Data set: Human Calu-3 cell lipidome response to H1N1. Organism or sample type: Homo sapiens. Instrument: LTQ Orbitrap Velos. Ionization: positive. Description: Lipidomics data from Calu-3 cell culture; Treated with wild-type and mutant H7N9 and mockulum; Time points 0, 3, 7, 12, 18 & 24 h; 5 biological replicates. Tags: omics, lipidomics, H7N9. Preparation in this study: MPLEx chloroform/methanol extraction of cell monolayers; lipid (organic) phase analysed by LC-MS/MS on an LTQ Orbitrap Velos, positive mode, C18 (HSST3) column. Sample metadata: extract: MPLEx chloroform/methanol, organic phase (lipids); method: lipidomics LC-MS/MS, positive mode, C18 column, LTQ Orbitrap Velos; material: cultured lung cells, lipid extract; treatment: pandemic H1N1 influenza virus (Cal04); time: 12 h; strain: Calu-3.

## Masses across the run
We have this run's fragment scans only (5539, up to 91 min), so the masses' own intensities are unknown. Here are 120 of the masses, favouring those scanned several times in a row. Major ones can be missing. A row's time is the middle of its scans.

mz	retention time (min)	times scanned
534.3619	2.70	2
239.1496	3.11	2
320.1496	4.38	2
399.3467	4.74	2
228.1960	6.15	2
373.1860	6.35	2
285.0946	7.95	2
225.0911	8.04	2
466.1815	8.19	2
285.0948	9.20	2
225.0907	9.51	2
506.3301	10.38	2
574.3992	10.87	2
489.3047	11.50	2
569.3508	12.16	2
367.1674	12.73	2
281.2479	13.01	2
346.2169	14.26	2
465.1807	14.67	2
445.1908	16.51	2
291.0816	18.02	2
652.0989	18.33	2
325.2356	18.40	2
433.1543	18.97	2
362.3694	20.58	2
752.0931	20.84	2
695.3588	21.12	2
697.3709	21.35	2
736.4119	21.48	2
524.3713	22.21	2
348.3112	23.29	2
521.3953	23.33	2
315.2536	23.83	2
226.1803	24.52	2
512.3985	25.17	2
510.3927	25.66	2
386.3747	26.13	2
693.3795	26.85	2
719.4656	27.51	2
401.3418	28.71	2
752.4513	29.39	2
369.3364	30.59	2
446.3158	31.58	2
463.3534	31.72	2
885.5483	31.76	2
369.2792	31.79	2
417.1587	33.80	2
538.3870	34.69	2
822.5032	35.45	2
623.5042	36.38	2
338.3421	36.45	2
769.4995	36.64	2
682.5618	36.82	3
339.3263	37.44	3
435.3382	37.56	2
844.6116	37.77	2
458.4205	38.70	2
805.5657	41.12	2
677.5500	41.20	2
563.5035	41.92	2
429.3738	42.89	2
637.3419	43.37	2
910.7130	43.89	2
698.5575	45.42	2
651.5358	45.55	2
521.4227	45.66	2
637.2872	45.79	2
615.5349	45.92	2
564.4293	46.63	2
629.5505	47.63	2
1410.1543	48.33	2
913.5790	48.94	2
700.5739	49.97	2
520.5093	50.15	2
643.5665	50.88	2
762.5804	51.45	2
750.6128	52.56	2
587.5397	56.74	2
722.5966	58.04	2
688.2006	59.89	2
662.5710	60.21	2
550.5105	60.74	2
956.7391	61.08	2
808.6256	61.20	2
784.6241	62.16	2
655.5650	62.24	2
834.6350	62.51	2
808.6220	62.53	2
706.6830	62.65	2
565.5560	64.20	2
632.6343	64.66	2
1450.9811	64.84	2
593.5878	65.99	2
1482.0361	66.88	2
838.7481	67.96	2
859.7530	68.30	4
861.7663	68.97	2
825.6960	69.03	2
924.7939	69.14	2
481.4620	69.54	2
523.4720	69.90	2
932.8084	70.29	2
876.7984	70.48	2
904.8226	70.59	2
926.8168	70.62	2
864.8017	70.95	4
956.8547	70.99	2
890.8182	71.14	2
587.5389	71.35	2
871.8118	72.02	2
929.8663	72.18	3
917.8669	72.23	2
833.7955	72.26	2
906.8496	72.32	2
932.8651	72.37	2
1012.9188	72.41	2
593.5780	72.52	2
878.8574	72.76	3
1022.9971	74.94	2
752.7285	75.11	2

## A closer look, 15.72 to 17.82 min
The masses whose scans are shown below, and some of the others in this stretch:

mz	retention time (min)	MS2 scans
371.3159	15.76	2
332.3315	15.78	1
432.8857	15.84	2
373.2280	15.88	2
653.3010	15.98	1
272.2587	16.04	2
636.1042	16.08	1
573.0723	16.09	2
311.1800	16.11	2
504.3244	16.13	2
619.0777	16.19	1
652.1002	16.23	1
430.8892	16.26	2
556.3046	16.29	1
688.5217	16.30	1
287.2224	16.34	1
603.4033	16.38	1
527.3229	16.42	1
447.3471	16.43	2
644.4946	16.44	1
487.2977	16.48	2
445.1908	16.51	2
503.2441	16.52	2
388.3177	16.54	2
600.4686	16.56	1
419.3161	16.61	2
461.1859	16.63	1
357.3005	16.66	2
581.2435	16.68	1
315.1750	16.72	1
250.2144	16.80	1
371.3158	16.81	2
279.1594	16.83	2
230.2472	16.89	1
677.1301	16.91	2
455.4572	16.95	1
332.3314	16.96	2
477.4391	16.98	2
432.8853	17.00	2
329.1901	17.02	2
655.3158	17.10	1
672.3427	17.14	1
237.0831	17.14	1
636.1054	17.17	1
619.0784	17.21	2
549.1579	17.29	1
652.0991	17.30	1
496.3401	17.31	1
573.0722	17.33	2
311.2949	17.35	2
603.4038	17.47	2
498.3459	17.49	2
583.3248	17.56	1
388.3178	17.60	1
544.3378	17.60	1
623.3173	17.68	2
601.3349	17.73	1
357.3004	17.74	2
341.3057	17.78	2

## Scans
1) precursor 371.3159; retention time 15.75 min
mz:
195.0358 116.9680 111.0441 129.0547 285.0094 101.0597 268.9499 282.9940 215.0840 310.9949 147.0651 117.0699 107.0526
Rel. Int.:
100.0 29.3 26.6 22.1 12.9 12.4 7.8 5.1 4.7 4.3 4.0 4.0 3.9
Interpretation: Assigned product ions: 129.0547 C6H9O3+, 111.0441 C6H7O2+, 101.0597 C5H9O2+. Composition C22H43O4+; not identified further. Some main peaks are unassigned, so the spectrum may be mixed.

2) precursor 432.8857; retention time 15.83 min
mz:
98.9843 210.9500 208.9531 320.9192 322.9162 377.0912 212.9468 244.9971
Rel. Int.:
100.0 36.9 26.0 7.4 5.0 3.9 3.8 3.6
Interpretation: Likely inorganic or metal-containing ion. Confidence 0.80.

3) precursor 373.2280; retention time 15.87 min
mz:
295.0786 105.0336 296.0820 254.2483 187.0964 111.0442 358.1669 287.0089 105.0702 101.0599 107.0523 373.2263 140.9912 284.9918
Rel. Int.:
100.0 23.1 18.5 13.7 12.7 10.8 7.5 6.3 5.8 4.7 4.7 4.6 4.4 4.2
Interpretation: Small ions: 111.0442 C6H7O2+, 105.0702 C8H9+.

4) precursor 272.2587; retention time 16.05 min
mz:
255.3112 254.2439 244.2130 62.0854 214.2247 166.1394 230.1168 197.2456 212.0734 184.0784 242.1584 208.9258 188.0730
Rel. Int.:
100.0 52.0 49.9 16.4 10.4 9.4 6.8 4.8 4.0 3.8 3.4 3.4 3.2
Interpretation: Tentative composition C16H34NO2+. Some main peaks are unassigned, so the spectrum may be mixed.

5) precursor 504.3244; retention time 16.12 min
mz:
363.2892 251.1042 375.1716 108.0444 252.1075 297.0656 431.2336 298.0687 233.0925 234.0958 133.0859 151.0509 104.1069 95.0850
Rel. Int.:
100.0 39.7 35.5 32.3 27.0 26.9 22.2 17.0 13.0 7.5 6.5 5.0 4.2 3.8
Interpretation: Tentative composition C29H47NO4P+. A better scan would help confirm this.

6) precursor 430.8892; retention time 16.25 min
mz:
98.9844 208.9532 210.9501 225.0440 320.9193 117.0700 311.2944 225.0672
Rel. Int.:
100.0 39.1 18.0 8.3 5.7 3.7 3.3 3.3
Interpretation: Likely inorganic or metal-containing ion. A better scan would help confirm this. Confidence 0.76.

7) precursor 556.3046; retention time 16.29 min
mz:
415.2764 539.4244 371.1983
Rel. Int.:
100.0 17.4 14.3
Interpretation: Tentative composition C28H47NO8P+. Confidence 0.85. Likely class: Glycerophospholipids. A better scan would help confirm this.

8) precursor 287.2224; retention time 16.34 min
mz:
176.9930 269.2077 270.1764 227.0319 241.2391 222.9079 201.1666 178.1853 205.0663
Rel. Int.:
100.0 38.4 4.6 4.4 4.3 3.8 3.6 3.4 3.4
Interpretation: Tentative composition C16H31O4+. Some main peaks are unassigned, so the spectrum may be mixed.

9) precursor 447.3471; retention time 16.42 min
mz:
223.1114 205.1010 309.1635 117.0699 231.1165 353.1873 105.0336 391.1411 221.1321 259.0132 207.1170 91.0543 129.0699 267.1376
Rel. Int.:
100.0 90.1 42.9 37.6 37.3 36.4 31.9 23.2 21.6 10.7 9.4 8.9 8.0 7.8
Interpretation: Fragments: 223.1114 C16H15O+, 205.1010 C16H13+, 117.0699 C9H9+. Ion C28H47O4+, likely [M+H]+ of C28H46O4; structure open. Confidence 0.87.

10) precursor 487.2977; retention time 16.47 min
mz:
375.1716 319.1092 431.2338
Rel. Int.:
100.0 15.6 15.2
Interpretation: Ion C29H44O4P+, likely [M+H]+ of C29H43O4P; structure open. Confidence 0.93. Likely class: Organic phosphoric acids and derivatives.
Ranked candidates for C29H43O4P [M+H]+: CC(C)(C)c1cc2c(c(C(C)(C)C)c1)OP(=O)(O)Oc1c(cc(C(C)(C)C)cc1C(C)(C)C)C2: 0.48 | CC(C)(C)c1ccc2c(C(C)(C)C)c1Cc1c(C(C)(C)C)ccc(c1C(C)(C)C)OP(=O)(O)O2: 0.04 | COP1(=O)Oc2c(cc(C(C)(C)C)cc2C(C)(C)C)-c2cc(C(C)(C)C)cc(C(C)(C)C)c2O1: 0.04 | CC(C)(C)c1cc2c(c(C(C)(C)C)c1)Cc1c(cc(C(C)(C)C)cc1C(C)(C)C)OP(=O)(O)O2: 0.04 | none of these: 0.40

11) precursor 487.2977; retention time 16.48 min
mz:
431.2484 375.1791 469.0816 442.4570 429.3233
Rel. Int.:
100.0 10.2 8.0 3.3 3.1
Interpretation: Composition C29H44O4P+; not identified further. A better scan would help confirm this.

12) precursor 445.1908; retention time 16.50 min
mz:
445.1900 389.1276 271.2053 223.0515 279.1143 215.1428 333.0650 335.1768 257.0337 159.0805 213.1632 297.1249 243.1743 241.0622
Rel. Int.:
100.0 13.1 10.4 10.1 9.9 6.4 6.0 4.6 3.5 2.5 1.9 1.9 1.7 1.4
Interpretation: Losses from the precursor: C4H8 to 389.1276. Candidate ion formulas, none certain: C21H35O6P2+ 0.24.

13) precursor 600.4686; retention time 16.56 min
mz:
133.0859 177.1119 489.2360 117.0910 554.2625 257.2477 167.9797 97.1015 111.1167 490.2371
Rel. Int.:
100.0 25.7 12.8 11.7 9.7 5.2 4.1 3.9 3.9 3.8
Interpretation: Fragments: 177.1119 C8H17O4+, 133.0859 C6H13O3+. Likely Polidocanol, CCCCCCCCCCCCOCCOCCOCCOCCOCCOCCOCCOCCOCCO or a close isomer (C30H62O10, [M+NH4]+). Confidence 0.88. Likely class: Organooxygen compounds.

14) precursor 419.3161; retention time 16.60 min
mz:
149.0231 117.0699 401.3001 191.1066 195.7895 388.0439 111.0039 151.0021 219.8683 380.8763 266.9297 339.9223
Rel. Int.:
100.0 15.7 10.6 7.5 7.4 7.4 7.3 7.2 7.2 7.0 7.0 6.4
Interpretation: Assigned product ions: 191.1066 C12H15O2+, 149.0231 C8H5O3+, 117.0699 C9H9+. Composition C26H43O4+; not identified further. Confidence 0.96. Likely class: Benzene and substituted derivatives.

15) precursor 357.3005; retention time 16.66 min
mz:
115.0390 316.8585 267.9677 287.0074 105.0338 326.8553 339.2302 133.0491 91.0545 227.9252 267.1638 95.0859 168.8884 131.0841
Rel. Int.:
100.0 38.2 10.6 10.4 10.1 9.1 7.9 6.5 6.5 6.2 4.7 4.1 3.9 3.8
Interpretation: Assigned product ions: 133.0491 C5H9O4+, 115.0390 C5H7O3+, 105.0338 C7H5O+. Tentative composition C21H41O4+. Confidence 0.62.

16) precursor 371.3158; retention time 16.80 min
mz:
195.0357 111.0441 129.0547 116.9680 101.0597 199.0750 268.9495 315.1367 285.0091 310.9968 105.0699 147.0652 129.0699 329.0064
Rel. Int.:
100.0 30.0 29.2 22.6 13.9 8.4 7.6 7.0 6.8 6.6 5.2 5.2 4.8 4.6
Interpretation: Composition C22H43O4+; not identified further. Some main peaks are unassigned, so the spectrum may be mixed.

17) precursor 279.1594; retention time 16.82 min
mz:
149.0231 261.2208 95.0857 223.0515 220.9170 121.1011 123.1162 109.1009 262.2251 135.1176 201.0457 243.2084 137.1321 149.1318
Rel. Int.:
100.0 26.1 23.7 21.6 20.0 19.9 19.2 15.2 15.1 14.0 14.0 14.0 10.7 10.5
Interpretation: Ion C16H23O4+, likely [M+H]+ of C16H22O4; structure open. Confidence 0.82. Likely class: Benzene and substituted derivatives.

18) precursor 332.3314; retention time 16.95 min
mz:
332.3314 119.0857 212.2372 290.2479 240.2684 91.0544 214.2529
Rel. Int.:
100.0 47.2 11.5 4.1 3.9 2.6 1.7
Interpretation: Fragments: 240.2684 C16H34N+, 212.2372 C14H30N+, 119.0857 C9H11+. Composition C23H42N+; not identified further. Confidence 1.00. Likely class: Benzene and substituted derivatives.

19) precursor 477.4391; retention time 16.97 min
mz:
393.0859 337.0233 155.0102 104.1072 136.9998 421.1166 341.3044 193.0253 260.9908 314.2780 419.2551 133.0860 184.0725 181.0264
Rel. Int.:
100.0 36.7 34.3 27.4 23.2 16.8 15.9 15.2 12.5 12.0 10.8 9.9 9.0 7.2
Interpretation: Small ions: 133.0860 C6H13O3+, 104.1072 C5H14NO+. Commonly read as 104.1072 (choline), though other structures fit.

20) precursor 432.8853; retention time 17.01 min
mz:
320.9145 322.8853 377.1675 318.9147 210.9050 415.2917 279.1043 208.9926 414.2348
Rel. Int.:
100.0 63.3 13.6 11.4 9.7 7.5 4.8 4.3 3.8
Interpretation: Likely inorganic or metal-containing ion. A better scan would help confirm this. Confidence 0.78.

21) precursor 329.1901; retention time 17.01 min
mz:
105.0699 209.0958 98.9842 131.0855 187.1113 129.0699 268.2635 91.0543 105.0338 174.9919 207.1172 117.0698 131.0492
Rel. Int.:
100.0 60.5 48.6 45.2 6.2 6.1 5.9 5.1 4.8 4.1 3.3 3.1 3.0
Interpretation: Fragment formulas: 209.0958 C15H13O+, 187.1113 C13H15O+, 131.0855 C10H11+, 129.0699 C10H9+, 105.0699 C8H9+, 91.0543 C7H7+. Ion C24H25O+, likely [M+H]+ of C24H24O; structure open. Confidence 0.70.
Ranked candidates for C24H24O [M+H]+: CC(CC(CC(=O)c1ccccc1)c1ccccc1)c1ccccc1 (in silico): 0.15 | none of these: 0.85

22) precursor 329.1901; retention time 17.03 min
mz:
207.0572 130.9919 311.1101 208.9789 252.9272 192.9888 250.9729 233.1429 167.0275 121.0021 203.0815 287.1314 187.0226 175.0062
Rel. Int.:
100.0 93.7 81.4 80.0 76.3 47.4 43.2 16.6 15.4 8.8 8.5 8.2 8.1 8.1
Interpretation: Tentative composition C24H25O+. A better scan would help confirm this. Some main peaks are unassigned, so the spectrum may be mixed.

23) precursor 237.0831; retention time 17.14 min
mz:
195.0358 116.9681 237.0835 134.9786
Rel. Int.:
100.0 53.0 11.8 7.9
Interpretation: Likely inorganic or metal-containing ion. Confidence 0.93.

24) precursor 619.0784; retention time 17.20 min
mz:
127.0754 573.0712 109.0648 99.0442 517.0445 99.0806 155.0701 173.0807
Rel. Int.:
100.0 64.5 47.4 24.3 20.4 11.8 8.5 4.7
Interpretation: Assigned product ions: 573.0712 C22H21O18+, 127.0754 C7H11O2+, 109.0648 C7H9O+. Formula only (level 4): C23H22O20, [M+H]+.

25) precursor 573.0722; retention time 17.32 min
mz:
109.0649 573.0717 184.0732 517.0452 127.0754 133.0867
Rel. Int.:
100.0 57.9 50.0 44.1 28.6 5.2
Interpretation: Small ions: 133.0867 C6H13O3+, 109.0649 C7H9O+.

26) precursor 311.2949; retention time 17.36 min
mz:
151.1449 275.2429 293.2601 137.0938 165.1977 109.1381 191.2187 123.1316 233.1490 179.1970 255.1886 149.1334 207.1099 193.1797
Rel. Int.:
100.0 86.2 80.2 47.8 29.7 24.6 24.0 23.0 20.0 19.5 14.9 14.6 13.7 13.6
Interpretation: Tentative composition C20H39O2+. Some main peaks are unassigned, so the spectrum may be mixed.

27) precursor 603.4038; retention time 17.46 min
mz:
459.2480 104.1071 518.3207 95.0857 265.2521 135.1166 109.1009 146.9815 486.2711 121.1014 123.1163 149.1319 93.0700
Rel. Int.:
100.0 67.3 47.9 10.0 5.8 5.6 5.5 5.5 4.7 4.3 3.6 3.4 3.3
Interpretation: Small ions: 135.1166 C10H15+, 109.1009 C8H13+, 104.1071 C5H14NO+, 95.0857 C7H11+. Commonly read as 104.1071 (choline), though other structures fit.

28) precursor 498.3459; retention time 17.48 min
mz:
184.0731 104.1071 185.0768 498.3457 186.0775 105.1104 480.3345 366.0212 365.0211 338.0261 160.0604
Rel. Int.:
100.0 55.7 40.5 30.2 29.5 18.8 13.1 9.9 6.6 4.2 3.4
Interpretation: Losses from the precursor: H2O to 480.3345. Small ions: 104.1071 C5H14NO+. Commonly read as 104.1071 (choline), though other structures fit.

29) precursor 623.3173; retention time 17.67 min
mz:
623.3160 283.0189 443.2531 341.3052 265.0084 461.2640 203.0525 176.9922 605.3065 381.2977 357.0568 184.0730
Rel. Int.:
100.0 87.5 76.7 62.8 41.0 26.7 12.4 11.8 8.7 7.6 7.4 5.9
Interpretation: Losses from the precursor: C6H10O5 to 461.2640, C6H12O6 to 443.2531. Assigned product ions: 461.2640 C21H43NaO7P+, 443.2531 C21H41NaO6P+, 341.3052 C21H41O3+, 283.0189 C6H13NaO9P+, 265.0084 C6H11NaO8P+, 203.0525 C6H12NaO6+. A weak lead: LPI 18:0, C27H53O12P, [M+Na]+. Confidence 0.53.

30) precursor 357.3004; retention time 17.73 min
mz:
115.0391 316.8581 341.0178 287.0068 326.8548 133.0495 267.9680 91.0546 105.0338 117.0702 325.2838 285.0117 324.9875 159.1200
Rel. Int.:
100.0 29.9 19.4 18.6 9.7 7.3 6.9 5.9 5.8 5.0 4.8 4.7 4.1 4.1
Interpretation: Assigned product ions: 133.0495 C5H9O4+, 115.0391 C5H7O3+, 91.0546 C7H7+. Ion C21H41O4+, likely [M+H]+ of C21H40O4; structure open. Confidence 0.95. Likely class: Fatty Acyls.

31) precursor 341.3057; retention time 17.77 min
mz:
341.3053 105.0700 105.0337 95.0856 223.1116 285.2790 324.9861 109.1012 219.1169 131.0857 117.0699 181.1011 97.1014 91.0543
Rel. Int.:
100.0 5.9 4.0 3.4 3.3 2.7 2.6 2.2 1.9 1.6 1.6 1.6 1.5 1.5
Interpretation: Peaks explained: 285.2790 C18H37O2+, 109.1012 C8H13+, 105.0700 C8H9+, 95.0856 C7H11+. Tentative composition C21H41O3+. Confidence 0.64.

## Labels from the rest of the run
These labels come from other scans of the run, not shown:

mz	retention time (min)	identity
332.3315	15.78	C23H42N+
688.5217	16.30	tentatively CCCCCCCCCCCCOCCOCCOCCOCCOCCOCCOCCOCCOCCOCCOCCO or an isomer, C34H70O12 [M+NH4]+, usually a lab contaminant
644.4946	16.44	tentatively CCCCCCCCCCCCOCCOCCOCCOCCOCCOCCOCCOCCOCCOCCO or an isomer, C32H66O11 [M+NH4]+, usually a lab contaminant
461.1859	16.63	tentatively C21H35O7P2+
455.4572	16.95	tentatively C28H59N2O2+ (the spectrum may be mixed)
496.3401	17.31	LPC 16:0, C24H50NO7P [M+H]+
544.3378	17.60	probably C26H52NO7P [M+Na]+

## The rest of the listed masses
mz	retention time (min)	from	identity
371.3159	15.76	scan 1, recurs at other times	probably C22H43O4+ (the spectrum may be mixed) (perhaps background, or a peak's tail)
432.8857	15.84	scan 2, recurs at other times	probably an inorganic or metal-containing ion (perhaps background, or a peak's tail)
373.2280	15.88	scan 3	unknown
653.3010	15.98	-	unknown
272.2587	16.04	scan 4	tentatively C16H34NO2+ (the spectrum may be mixed)
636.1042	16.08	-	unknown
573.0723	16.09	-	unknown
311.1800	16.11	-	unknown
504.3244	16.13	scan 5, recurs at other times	tentatively C29H47NO4P+ (perhaps background, or a peak's tail)
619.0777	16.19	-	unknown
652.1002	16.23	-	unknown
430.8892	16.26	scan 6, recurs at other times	probably an inorganic or metal-containing ion (perhaps background, or a peak's tail)
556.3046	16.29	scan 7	tentatively C28H47NO8P+
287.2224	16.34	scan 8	tentatively C16H31O4+ (the spectrum may be mixed)
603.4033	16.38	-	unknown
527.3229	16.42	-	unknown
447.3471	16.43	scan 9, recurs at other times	probably C28H46O4 [M+H]+ (perhaps background, or a peak's tail)
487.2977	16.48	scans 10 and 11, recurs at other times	probably C29H43O4P [M+H]+ (perhaps background, or a peak's tail)
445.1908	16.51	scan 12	unknown
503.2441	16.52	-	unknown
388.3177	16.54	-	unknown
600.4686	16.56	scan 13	likely Polidocanol or an isomer, C30H62O10 [M+NH4]+, usually a lab contaminant
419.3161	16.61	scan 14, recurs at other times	C26H43O4+ (perhaps background, or a peak's tail)
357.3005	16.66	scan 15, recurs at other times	tentatively C21H41O4+ (perhaps background, or a peak's tail)
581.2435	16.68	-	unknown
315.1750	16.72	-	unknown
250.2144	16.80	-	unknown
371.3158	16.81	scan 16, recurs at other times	probably C22H43O4+ (the spectrum may be mixed) (perhaps background, or a peak's tail)
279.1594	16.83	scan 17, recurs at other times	probably C16H22O4 [M+H]+ (perhaps background, or a peak's tail)
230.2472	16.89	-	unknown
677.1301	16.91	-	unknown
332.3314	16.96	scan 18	C23H42N+
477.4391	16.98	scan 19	unknown
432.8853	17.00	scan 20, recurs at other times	probably an inorganic or metal-containing ion (perhaps background, or a peak's tail)
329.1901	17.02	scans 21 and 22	probably C24H24O [M+H]+
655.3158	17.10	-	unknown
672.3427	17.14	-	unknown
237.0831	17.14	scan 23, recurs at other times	probably an inorganic or metal-containing ion (perhaps background, or a peak's tail)
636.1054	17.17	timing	probably [M+NH4]+ of the molecule that gives 619.0784 (C23H22O20)
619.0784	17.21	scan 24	probably C23H22O20 [M+H]+
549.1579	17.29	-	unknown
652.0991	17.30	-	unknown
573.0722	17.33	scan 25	unknown
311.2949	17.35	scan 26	tentatively C20H39O2+ (the spectrum may be mixed)
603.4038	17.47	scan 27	unknown
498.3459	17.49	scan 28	unknown
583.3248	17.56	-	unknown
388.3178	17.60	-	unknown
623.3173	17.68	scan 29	tentatively LPI 18:0, C27H53O12P [M+Na]+
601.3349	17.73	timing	probably [M+H]+ of the molecule that gives 623.3173 (tentatively LPI 18:0)
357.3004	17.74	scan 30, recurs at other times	probably C21H40O4 [M+H]+ (perhaps background, or a peak's tail)
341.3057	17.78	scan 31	tentatively C21H41O3+

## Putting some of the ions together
- At 17.21 min, 2 masses probably come from one molecule, C23H22O20: 619.0784 [M+H]+ and 636.1054 [M+NH4]+.
- At 17.68 min, 2 masses probably come from one molecule, tentatively LPI 18:0 (C27H53O12P): 623.3173 [M+Na]+ and 601.3349 [M+H]+.